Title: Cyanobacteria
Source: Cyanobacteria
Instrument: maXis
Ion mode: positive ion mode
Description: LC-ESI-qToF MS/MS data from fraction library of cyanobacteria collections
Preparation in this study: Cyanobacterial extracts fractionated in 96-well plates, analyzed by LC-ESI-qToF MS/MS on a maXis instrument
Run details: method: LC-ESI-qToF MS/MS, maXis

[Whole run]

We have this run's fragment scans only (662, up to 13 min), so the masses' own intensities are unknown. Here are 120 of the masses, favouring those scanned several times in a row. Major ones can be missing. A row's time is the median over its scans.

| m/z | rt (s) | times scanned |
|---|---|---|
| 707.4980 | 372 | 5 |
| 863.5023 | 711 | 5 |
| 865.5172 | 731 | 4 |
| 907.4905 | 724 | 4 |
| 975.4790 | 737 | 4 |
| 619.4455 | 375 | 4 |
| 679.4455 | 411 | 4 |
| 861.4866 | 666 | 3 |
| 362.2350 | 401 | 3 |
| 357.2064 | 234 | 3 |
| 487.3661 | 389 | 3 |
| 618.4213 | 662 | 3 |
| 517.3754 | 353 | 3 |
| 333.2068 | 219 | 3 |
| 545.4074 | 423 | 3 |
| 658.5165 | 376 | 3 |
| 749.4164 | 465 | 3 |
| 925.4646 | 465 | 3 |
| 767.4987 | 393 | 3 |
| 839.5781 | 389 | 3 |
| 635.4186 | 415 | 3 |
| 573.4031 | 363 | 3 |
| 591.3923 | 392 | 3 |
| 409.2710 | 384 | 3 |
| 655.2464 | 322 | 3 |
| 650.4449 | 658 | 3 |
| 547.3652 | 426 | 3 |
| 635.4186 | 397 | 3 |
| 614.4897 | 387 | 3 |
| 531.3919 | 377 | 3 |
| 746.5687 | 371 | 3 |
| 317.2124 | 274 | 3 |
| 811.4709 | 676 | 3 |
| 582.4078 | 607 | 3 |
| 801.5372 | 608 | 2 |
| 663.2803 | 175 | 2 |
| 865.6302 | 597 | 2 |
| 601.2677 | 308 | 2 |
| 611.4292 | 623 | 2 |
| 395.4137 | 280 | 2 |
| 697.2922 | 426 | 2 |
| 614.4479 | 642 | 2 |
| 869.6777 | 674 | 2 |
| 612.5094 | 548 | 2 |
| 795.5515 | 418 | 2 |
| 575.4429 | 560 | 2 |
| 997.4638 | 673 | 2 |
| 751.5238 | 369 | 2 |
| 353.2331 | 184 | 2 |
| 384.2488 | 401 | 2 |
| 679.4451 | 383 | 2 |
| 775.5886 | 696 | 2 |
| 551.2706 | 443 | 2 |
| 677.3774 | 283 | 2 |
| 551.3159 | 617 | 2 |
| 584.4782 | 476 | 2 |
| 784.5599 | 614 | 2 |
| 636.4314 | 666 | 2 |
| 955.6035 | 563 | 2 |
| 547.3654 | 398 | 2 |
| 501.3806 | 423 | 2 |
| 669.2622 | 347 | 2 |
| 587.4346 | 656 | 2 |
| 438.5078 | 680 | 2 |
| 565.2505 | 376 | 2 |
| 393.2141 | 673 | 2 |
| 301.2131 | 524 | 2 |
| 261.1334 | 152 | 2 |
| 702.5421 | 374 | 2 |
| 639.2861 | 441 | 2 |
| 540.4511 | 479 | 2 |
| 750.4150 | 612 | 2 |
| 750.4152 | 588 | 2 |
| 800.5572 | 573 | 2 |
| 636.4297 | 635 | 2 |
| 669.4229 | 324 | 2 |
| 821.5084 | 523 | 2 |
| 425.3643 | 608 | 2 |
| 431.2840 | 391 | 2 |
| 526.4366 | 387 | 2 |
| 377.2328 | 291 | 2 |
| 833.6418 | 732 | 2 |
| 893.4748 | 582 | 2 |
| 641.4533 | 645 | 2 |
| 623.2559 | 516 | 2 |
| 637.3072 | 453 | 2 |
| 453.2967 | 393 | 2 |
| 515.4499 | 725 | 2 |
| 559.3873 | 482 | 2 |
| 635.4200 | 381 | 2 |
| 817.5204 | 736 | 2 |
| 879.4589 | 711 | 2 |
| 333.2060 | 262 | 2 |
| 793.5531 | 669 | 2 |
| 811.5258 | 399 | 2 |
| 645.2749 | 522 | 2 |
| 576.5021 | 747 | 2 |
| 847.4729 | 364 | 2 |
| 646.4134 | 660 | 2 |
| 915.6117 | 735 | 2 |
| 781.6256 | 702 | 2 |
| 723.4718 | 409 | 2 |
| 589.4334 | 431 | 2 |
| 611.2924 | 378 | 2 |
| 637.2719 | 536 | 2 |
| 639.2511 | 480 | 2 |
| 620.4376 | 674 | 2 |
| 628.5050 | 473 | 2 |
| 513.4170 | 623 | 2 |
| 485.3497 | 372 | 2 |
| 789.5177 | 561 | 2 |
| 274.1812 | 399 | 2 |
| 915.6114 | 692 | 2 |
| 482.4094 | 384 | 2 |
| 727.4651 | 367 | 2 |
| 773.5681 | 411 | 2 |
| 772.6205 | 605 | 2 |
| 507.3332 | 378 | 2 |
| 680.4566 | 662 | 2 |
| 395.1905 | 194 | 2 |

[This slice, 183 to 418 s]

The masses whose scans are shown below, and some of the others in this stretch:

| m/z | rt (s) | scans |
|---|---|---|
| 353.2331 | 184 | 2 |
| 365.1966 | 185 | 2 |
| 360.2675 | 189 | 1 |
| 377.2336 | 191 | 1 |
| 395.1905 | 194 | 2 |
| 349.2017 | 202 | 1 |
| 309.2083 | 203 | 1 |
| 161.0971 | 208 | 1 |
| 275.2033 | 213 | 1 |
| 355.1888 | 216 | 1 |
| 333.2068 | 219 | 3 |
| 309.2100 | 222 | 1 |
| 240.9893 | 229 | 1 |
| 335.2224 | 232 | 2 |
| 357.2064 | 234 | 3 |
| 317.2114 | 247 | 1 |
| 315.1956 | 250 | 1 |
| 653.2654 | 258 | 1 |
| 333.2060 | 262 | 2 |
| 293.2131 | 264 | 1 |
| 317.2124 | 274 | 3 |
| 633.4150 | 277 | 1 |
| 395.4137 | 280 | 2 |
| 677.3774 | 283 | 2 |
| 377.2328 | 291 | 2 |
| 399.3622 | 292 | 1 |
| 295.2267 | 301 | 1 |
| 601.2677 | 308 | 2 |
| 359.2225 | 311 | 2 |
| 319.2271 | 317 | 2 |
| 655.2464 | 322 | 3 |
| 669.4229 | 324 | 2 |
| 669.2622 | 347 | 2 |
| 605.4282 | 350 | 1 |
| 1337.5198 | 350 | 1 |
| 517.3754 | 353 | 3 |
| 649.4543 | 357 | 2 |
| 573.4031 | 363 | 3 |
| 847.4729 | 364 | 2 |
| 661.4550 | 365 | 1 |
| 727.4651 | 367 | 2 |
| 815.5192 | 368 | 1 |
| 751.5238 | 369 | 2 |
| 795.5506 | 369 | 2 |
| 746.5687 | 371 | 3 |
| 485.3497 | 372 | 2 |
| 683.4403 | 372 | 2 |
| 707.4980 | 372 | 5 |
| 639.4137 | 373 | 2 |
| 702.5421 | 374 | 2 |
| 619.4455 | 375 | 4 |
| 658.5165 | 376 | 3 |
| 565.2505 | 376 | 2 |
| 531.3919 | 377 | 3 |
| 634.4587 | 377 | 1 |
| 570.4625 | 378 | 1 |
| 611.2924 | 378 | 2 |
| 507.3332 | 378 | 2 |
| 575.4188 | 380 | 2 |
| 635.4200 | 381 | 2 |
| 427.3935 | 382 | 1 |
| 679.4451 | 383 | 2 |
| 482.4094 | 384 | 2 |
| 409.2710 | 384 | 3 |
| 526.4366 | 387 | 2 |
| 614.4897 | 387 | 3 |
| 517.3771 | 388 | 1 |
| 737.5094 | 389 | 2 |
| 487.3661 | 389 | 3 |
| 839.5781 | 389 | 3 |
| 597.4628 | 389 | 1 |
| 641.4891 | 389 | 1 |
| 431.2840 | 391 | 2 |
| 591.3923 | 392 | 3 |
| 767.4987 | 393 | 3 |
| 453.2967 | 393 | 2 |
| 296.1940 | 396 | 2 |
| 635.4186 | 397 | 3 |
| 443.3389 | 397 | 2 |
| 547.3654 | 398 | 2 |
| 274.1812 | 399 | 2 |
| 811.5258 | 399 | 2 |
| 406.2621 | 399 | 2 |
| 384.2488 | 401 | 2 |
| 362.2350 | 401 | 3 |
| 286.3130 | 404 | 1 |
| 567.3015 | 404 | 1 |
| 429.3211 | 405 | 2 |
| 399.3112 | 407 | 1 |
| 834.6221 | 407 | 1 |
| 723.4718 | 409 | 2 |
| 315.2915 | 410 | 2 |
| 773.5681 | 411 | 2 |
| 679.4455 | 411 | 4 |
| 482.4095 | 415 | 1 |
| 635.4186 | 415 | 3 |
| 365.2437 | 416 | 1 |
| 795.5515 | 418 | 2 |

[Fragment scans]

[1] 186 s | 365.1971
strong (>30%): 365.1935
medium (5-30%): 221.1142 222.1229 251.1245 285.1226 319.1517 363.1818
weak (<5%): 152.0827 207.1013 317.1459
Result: Neutral losses: C2H6O to 319.1517. Ion formula probably C18H30NaO6+. A better scan would help confirm this.

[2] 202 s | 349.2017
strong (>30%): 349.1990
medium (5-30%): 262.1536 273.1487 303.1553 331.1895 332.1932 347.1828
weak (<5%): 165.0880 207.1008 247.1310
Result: Neutral losses: H2O to 331.1895. Likely formula C18H30O5 ([M+Na]+, ion C18H30NaO5+). A better scan would help confirm this.

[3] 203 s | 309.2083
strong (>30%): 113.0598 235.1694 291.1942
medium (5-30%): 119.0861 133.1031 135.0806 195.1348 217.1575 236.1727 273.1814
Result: Ion formula probably C18H29O4+.

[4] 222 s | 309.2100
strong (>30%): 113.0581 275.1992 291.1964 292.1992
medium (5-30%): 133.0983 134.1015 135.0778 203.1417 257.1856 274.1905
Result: Neutral losses: H2O to 291.1964. Ion formula probably C18H29O4+. Another ion of the same compound would help confirm this.

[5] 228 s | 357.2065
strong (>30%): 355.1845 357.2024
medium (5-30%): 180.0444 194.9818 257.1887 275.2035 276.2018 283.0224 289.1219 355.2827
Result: Ion formula probably C20H30NaO4+. A better scan would help confirm this.

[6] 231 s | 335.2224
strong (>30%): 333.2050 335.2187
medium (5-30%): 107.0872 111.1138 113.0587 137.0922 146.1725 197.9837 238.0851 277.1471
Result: Ion formula probably C20H31O4+. A better scan would help confirm this.

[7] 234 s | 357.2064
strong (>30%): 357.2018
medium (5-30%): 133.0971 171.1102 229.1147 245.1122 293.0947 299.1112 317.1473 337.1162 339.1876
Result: Ion formula probably C20H30NaO4+. A better scan would help confirm this.

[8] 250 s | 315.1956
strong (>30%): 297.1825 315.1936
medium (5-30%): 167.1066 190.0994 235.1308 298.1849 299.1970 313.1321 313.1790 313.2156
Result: Neutral losses: H2O to 297.1825. Ion formula probably C20H27O3+.

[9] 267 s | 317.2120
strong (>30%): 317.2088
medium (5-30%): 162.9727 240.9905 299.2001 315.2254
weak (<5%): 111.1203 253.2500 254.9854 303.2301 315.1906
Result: Neutral losses: H2O to 299.2001. Ion formula probably C20H29O3+.

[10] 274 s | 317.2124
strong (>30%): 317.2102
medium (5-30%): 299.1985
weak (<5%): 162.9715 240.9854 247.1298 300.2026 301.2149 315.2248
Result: Neutral losses: H2O to 299.1985. Ion formula probably C20H29O3+. A better scan would help confirm this.

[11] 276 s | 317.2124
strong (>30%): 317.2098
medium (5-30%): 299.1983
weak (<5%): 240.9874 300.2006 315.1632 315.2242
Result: Ion formula probably C20H29O3+. A better scan would help confirm this.

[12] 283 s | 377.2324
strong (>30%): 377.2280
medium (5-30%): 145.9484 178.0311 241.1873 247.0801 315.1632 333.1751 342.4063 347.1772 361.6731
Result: Ion formula probably C20H34NaO5+. A better scan would help confirm this.

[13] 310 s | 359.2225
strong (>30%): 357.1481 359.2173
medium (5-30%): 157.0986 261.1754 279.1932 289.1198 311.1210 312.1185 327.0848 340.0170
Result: Ion formula probably C22H31O4+. A better scan would help confirm this.

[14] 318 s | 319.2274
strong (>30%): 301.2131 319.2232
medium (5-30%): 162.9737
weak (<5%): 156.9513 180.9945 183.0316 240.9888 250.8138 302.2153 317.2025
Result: Ion formula probably C20H31O3+. A better scan would help confirm this.

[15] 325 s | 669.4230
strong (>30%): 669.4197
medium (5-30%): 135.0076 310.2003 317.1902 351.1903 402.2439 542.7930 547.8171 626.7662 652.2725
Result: Ion formula probably C34H62NaO11+. Another ion of the same compound would help confirm this.

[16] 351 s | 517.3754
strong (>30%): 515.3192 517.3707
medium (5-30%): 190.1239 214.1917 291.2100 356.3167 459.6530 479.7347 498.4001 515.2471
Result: Ion formula probably C32H50N2NaO2+. Another ion of the same compound would help confirm this.

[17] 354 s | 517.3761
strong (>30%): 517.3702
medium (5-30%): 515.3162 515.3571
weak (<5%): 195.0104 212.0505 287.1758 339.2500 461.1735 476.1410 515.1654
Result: Ion formula probably C32H50N2NaO2+. Another ion of the same compound would help confirm this.

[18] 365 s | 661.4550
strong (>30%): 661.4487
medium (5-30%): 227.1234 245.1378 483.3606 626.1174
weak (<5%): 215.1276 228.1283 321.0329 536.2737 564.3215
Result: Ion formula probably C35H65O11+. Another ion of the same compound would help confirm this.

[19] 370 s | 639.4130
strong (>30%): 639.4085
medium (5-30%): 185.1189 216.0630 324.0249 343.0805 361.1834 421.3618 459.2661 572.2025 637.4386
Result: Ion formula probably C33H60NaO10+. Another ion of the same compound would help confirm this.

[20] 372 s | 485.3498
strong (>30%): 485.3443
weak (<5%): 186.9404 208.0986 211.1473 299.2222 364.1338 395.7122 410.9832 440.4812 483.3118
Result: Ion formula probably C27H49O7+. A better scan would help confirm this.

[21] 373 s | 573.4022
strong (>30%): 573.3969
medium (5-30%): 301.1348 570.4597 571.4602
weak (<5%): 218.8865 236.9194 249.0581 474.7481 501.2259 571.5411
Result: Ion formula probably C31H57O9+. Another ion of the same compound would help confirm this.

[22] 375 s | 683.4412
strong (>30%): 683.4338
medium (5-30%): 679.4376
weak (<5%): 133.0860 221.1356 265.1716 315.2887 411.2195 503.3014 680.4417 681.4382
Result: Ion formula probably C35H64NaO11+. Another ion of the same compound would help confirm this.

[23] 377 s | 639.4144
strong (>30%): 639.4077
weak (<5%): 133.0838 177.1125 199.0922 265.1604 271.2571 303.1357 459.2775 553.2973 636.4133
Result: Ion formula probably C33H60NaO10+. Another ion of the same compound would help confirm this.

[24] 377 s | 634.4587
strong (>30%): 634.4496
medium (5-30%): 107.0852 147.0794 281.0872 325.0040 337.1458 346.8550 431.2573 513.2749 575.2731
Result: Ion formula probably C33H64NO10+. A better scan would help confirm this.

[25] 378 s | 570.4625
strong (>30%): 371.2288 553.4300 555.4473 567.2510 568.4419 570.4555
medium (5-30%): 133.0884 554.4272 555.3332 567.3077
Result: Neutral losses: NH3 to 553.4300. Ion formula probably C29H64NO9+. A better scan would help confirm this.

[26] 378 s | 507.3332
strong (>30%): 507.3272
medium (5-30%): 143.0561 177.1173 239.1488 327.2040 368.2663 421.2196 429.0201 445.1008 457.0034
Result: Ion formula probably C29H47O7+. A better scan would help confirm this.

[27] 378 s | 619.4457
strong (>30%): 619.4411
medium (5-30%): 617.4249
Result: Ion formula probably C31H64NaO10+. Another ion of the same compound would help confirm this.

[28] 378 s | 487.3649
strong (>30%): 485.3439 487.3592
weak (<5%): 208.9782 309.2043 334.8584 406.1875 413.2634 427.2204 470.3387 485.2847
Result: Ion formula probably C25H52NaO7+. Another ion of the same compound would help confirm this.

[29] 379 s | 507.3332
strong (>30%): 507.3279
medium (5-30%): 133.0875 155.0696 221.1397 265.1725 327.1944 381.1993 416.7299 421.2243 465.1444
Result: Ion formula probably C29H47O7+. A better scan would help confirm this.

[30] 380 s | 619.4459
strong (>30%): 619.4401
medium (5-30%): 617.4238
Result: Ion formula probably C31H64NaO10+. Another ion of the same compound would help confirm this.

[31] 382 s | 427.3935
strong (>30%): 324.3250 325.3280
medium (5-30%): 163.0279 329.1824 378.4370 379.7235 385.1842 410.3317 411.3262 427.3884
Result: [M+H]+ of C25H50N2O3; a weak lead is carboxymethyl-dimethyl-[3-(octadecanoylamino)propyl]azanium, CCCCCCCCCCCCCCCCCC(=O)NCCC[N+](C)(C)CC(=O)[O-] or something close to it. A better scan would help confirm this.

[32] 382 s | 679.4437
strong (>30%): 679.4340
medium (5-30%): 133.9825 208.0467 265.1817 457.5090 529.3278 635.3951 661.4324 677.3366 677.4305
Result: Neutral losses: H2O to 661.4324. Ion formula probably C33H68KO11+. Another ion of the same compound would help confirm this.

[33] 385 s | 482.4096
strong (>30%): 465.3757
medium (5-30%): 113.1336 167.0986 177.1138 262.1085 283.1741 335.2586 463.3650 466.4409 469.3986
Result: Ion formula probably C25H56NO7+. A better scan would help confirm this.
Structure candidates for C25H52O7 [M+NH4]+, most likely first: CCCCCCCCCCCCCOCCOCCOCCOCCOCCOCCO: 0.24; CC(C)CCCCCCCCCCOCCOCCOCCOCCOCCOCCO: 0.11; other: 0.65

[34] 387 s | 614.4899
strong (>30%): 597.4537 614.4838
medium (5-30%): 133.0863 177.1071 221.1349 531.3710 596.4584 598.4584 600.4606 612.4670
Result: Likely formula C31H64O10 ([M+NH4]+, ion C31H68NO10+). A better scan would help confirm this.
Structure candidates for C31H64O10 [M+NH4]+, most likely first: CCCCCCCCCCCCCOCCOCCOCCOCCOCCOCCOCCOCCOCCO: 0.26; CC(C)CCCCCCCCCCOCCOCCOCCOCCOCCOCCOCCOCCOCCO: 0.05; CCCCCCCCCCC(C)COCCOCCOCCOCCOCCOCCOCCOCCOCCO: 0.04; other: 0.65

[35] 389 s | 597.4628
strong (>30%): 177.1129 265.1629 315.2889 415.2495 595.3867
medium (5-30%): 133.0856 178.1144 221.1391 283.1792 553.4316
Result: Appears at about the same time as scan 34, and the two masses fit one molecule, C31H64O10, as [M+NH4]+ there and [M+H]+ here. So this ion is probably C31H65O10+.
Structure candidates for C31H64O10 [M+H]+, most likely first: CCCCOC(C)COC(C)COC(C)COC(C)COC(C)COC(C)COC(C)COC(C)COC(C)CO: 0.07; CCCCOCC(C)OCC(C)OCC(C)OCC(C)OCC(C)OCC(C)OCC(C)OCC(C)OCC(C)O: 0.07; other: 0.86

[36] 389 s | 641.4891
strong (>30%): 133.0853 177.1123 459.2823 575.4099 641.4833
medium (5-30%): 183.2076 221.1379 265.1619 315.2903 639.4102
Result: Peaks explained: 459.2823 C20H43O11+, 133.0853 C6H13O3+. Ion formula probably C33H69O11+.
Structure candidates for C33H68O11 [M+H]+, most likely first: C13-Alcohol-10-ethoxylate, CCCCCCCCCCCCCOCCOCCOCCOCCOCCOCCOCCOCCOCCOCCO: 0.19; other: 0.81

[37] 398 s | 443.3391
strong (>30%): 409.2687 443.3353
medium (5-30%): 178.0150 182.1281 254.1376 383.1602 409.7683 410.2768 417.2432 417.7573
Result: Ion formula probably C23H48NaO6+. Another ion of the same compound would help confirm this.

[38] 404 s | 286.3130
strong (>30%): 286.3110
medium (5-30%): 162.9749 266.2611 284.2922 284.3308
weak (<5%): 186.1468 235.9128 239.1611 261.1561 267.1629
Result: Ion formula probably C18H40NO+. A better scan would help confirm this.

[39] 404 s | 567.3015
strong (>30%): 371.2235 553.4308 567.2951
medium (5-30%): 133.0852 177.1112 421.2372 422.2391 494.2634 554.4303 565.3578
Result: Ion formula probably C34H39N4O4+. A better scan would help confirm this.

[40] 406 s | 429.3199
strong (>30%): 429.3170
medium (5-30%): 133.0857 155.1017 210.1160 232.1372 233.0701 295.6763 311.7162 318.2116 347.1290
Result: Ion formula probably C22H46NaO6+. Another ion of the same compound would help confirm this. Much of the strong signal is not assigned to this ion.

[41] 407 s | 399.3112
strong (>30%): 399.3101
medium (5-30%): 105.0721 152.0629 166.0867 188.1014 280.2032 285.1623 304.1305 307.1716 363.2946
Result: Ion formula probably C21H44NaO5+. Another ion of the same compound would help confirm this.

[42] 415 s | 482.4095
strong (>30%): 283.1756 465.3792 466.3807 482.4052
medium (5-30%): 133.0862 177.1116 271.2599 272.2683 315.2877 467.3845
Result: Neutral losses: NH3 to 465.3792. Likely formula C25H52O7 ([M+NH4]+, ion C25H56NO7+). Class: Organooxygen compounds.
Structure candidates for C25H52O7 [M+NH4]+, most likely first: CCCCCCCCCCCCCOCCOCCOCCOCCOCCOCCO: 0.33; CC(C)CCCCCCCCCCOCCOCCOCCOCCOCCOCCO: 0.15; other: 0.52

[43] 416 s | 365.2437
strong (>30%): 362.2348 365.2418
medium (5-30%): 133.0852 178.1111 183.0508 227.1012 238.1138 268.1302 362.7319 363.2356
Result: Ion formula probably C23H34NaO2+. Another ion of the same compound would help confirm this.

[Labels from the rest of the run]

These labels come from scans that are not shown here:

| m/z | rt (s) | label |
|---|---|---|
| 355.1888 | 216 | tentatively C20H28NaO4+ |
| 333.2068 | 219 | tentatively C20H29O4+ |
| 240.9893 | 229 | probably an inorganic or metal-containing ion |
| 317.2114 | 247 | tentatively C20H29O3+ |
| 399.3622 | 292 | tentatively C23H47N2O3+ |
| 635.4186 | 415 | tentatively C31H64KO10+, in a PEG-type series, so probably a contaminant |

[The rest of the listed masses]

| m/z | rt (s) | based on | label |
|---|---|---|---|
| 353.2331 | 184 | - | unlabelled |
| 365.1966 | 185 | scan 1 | tentatively C18H30NaO6+ |
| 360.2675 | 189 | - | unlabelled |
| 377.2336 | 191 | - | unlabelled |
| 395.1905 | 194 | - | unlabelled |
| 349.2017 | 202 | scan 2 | probably C18H30O5 [M+Na]+ |
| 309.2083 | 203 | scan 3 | tentatively C18H29O4+ |
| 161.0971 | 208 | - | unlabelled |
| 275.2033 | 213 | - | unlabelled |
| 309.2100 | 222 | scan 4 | tentatively C18H29O4+ |
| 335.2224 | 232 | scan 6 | tentatively C20H31O4+ |
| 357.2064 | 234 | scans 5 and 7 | tentatively C20H30NaO4+ |
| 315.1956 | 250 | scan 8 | tentatively C20H27O3+ |
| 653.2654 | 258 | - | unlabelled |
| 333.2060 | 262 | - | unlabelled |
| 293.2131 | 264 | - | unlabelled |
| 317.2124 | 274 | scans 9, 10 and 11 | tentatively C20H29O3+ |
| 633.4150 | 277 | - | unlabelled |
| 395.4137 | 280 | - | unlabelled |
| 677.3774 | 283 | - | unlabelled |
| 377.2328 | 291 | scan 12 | tentatively C20H34NaO5+ |
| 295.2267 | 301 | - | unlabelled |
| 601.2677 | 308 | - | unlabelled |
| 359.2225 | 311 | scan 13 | tentatively C22H31O4+ |
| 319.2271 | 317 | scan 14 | tentatively C20H31O3+ |
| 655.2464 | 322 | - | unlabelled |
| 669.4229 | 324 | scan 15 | tentatively C34H62NaO11+ |
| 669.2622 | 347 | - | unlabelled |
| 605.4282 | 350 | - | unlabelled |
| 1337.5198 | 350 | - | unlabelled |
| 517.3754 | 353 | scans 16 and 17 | tentatively C32H50N2NaO2+ |
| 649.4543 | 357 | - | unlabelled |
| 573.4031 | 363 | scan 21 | tentatively C31H57O9+, in a PEG-type series, so probably a contaminant |
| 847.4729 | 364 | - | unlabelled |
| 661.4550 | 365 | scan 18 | tentatively C35H65O11+, in a PEG-type series, so probably a contaminant |
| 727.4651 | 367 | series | probably a PEG-type polymer or detergent, one of a series with steps of C2H4O |
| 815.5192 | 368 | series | probably a PEG-type polymer or detergent, one of a series with steps of C2H4O |
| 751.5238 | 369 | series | probably a PEG-type polymer or detergent, one of a series with steps of C2H4O |
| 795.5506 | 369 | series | probably a PEG-type polymer or detergent, one of a series with steps of C2H4O |
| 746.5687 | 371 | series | probably a PEG-type polymer or detergent, one of a series with steps of C2H4O |
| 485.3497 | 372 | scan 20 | tentatively C27H49O7+, in a PEG-type series, so probably a contaminant |
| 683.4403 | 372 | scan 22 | tentatively C35H64NaO11+, in a PEG-type series, so probably a contaminant |
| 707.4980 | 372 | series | probably a PEG-type polymer or detergent, one of a series with steps of C2H4O |
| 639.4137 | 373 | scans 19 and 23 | tentatively C33H60NaO10+, in a PEG-type series, so probably a contaminant |
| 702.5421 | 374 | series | probably a PEG-type polymer or detergent, one of a series with steps of C2H4O |
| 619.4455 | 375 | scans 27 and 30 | tentatively C31H64NaO10+, in a PEG-type series, so probably a contaminant |
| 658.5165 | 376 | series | probably a PEG-type polymer or detergent, one of a series with steps of C2H4O |
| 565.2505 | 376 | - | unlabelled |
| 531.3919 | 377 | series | probably a PEG-type polymer or detergent, one of a series with steps of C2H4O |
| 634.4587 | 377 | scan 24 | tentatively C33H64NO10+ |
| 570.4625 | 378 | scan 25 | tentatively C29H64NO9+, in a PEG-type series, so probably a contaminant |
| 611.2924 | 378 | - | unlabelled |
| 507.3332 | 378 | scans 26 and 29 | tentatively C29H47O7+, in a PEG-type series, so probably a contaminant |
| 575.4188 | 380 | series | probably a PEG-type polymer or detergent, one of a series with steps of C2H4O |
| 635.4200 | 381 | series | probably a PEG-type polymer or detergent, one of a series with steps of C2H4O |
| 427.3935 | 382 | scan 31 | tentatively carboxymethyl-dimethyl-[3-(octadecanoylamino)propyl]azanium or an isomer, C25H50N2O3 [M+H]+, usually a lab contaminant |
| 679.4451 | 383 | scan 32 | tentatively C33H68KO11+, in a PEG-type series, so probably a contaminant |
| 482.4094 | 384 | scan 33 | tentatively C25H56NO7+, in a PEG-type series, so probably a contaminant |
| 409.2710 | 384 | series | probably a PEG-type polymer or detergent, one of a series with steps of C2H4O |
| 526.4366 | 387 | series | probably a PEG-type polymer or detergent, one of a series with steps of C2H4O |
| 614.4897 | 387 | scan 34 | probably C31H64O10 [M+NH4]+, in a PEG-type series, so probably a contaminant |
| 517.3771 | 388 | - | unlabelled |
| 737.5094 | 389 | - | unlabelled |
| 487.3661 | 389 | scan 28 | tentatively C25H52NaO7+, in a PEG-type series, so probably a contaminant |
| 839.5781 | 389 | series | probably a PEG-type polymer or detergent, one of a series with steps of C2H4O |
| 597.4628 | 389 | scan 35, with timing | probably [M+H]+ of the molecule that gives 614.4897 (C31H64O10), in a PEG-type series, so probably a contaminant |
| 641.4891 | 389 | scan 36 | tentatively C33H69O11+ |
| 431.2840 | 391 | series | probably a PEG-type polymer or detergent, one of a series with steps of C2H4O |
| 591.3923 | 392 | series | probably a PEG-type polymer or detergent, one of a series with steps of C2H4O |
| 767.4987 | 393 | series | probably a PEG-type polymer or detergent, one of a series with steps of C2H4O |
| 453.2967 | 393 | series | probably a PEG-type polymer or detergent, one of a series with steps of C2H4O |
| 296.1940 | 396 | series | probably a PEG-type polymer or detergent, one of a series with steps of C2H4O |
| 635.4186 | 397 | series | probably a PEG-type polymer or detergent, one of a series with steps of C2H4O |
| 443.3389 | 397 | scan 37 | tentatively C23H48NaO6+, in a PEG-type series, so probably a contaminant |
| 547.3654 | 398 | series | probably a PEG-type polymer or detergent, one of a series with steps of C2H4O |
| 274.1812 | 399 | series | probably a PEG-type polymer or detergent, one of a series with steps of C2H4O |
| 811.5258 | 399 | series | probably a PEG-type polymer or detergent, one of a series with steps of C2H4O |
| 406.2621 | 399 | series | probably a PEG-type polymer or detergent, one of a series with steps of C2H4O |
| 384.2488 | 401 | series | probably a PEG-type polymer or detergent, one of a series with steps of C2H4O |
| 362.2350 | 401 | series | probably a PEG-type polymer or detergent, one of a series with steps of C2H4O |
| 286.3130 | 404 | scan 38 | tentatively C18H40NO+ |
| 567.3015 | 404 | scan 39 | tentatively C34H39N4O4+ |
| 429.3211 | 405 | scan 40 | tentatively C22H46NaO6+ (the spectrum may be mixed) |
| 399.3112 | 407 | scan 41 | tentatively C21H44NaO5+, in a PEG-type series, so probably a contaminant |
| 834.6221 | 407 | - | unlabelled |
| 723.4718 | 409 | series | probably a PEG-type polymer or detergent, one of a series with steps of C2H4O |
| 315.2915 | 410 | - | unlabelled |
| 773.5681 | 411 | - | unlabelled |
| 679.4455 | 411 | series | probably a PEG-type polymer or detergent, one of a series with steps of C2H4O |
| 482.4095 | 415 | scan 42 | probably C25H52O7 [M+NH4]+ |
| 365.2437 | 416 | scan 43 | tentatively C23H34NaO2+, in a PEG-type series, so probably a contaminant |
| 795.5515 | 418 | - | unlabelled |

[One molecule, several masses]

- At 387 s, 2 masses probably come from one molecule, C31H64O10, in a PEG-type series, so probably a contaminant: 614.4897 [M+NH4]+ and 597.4628 [M+H]+.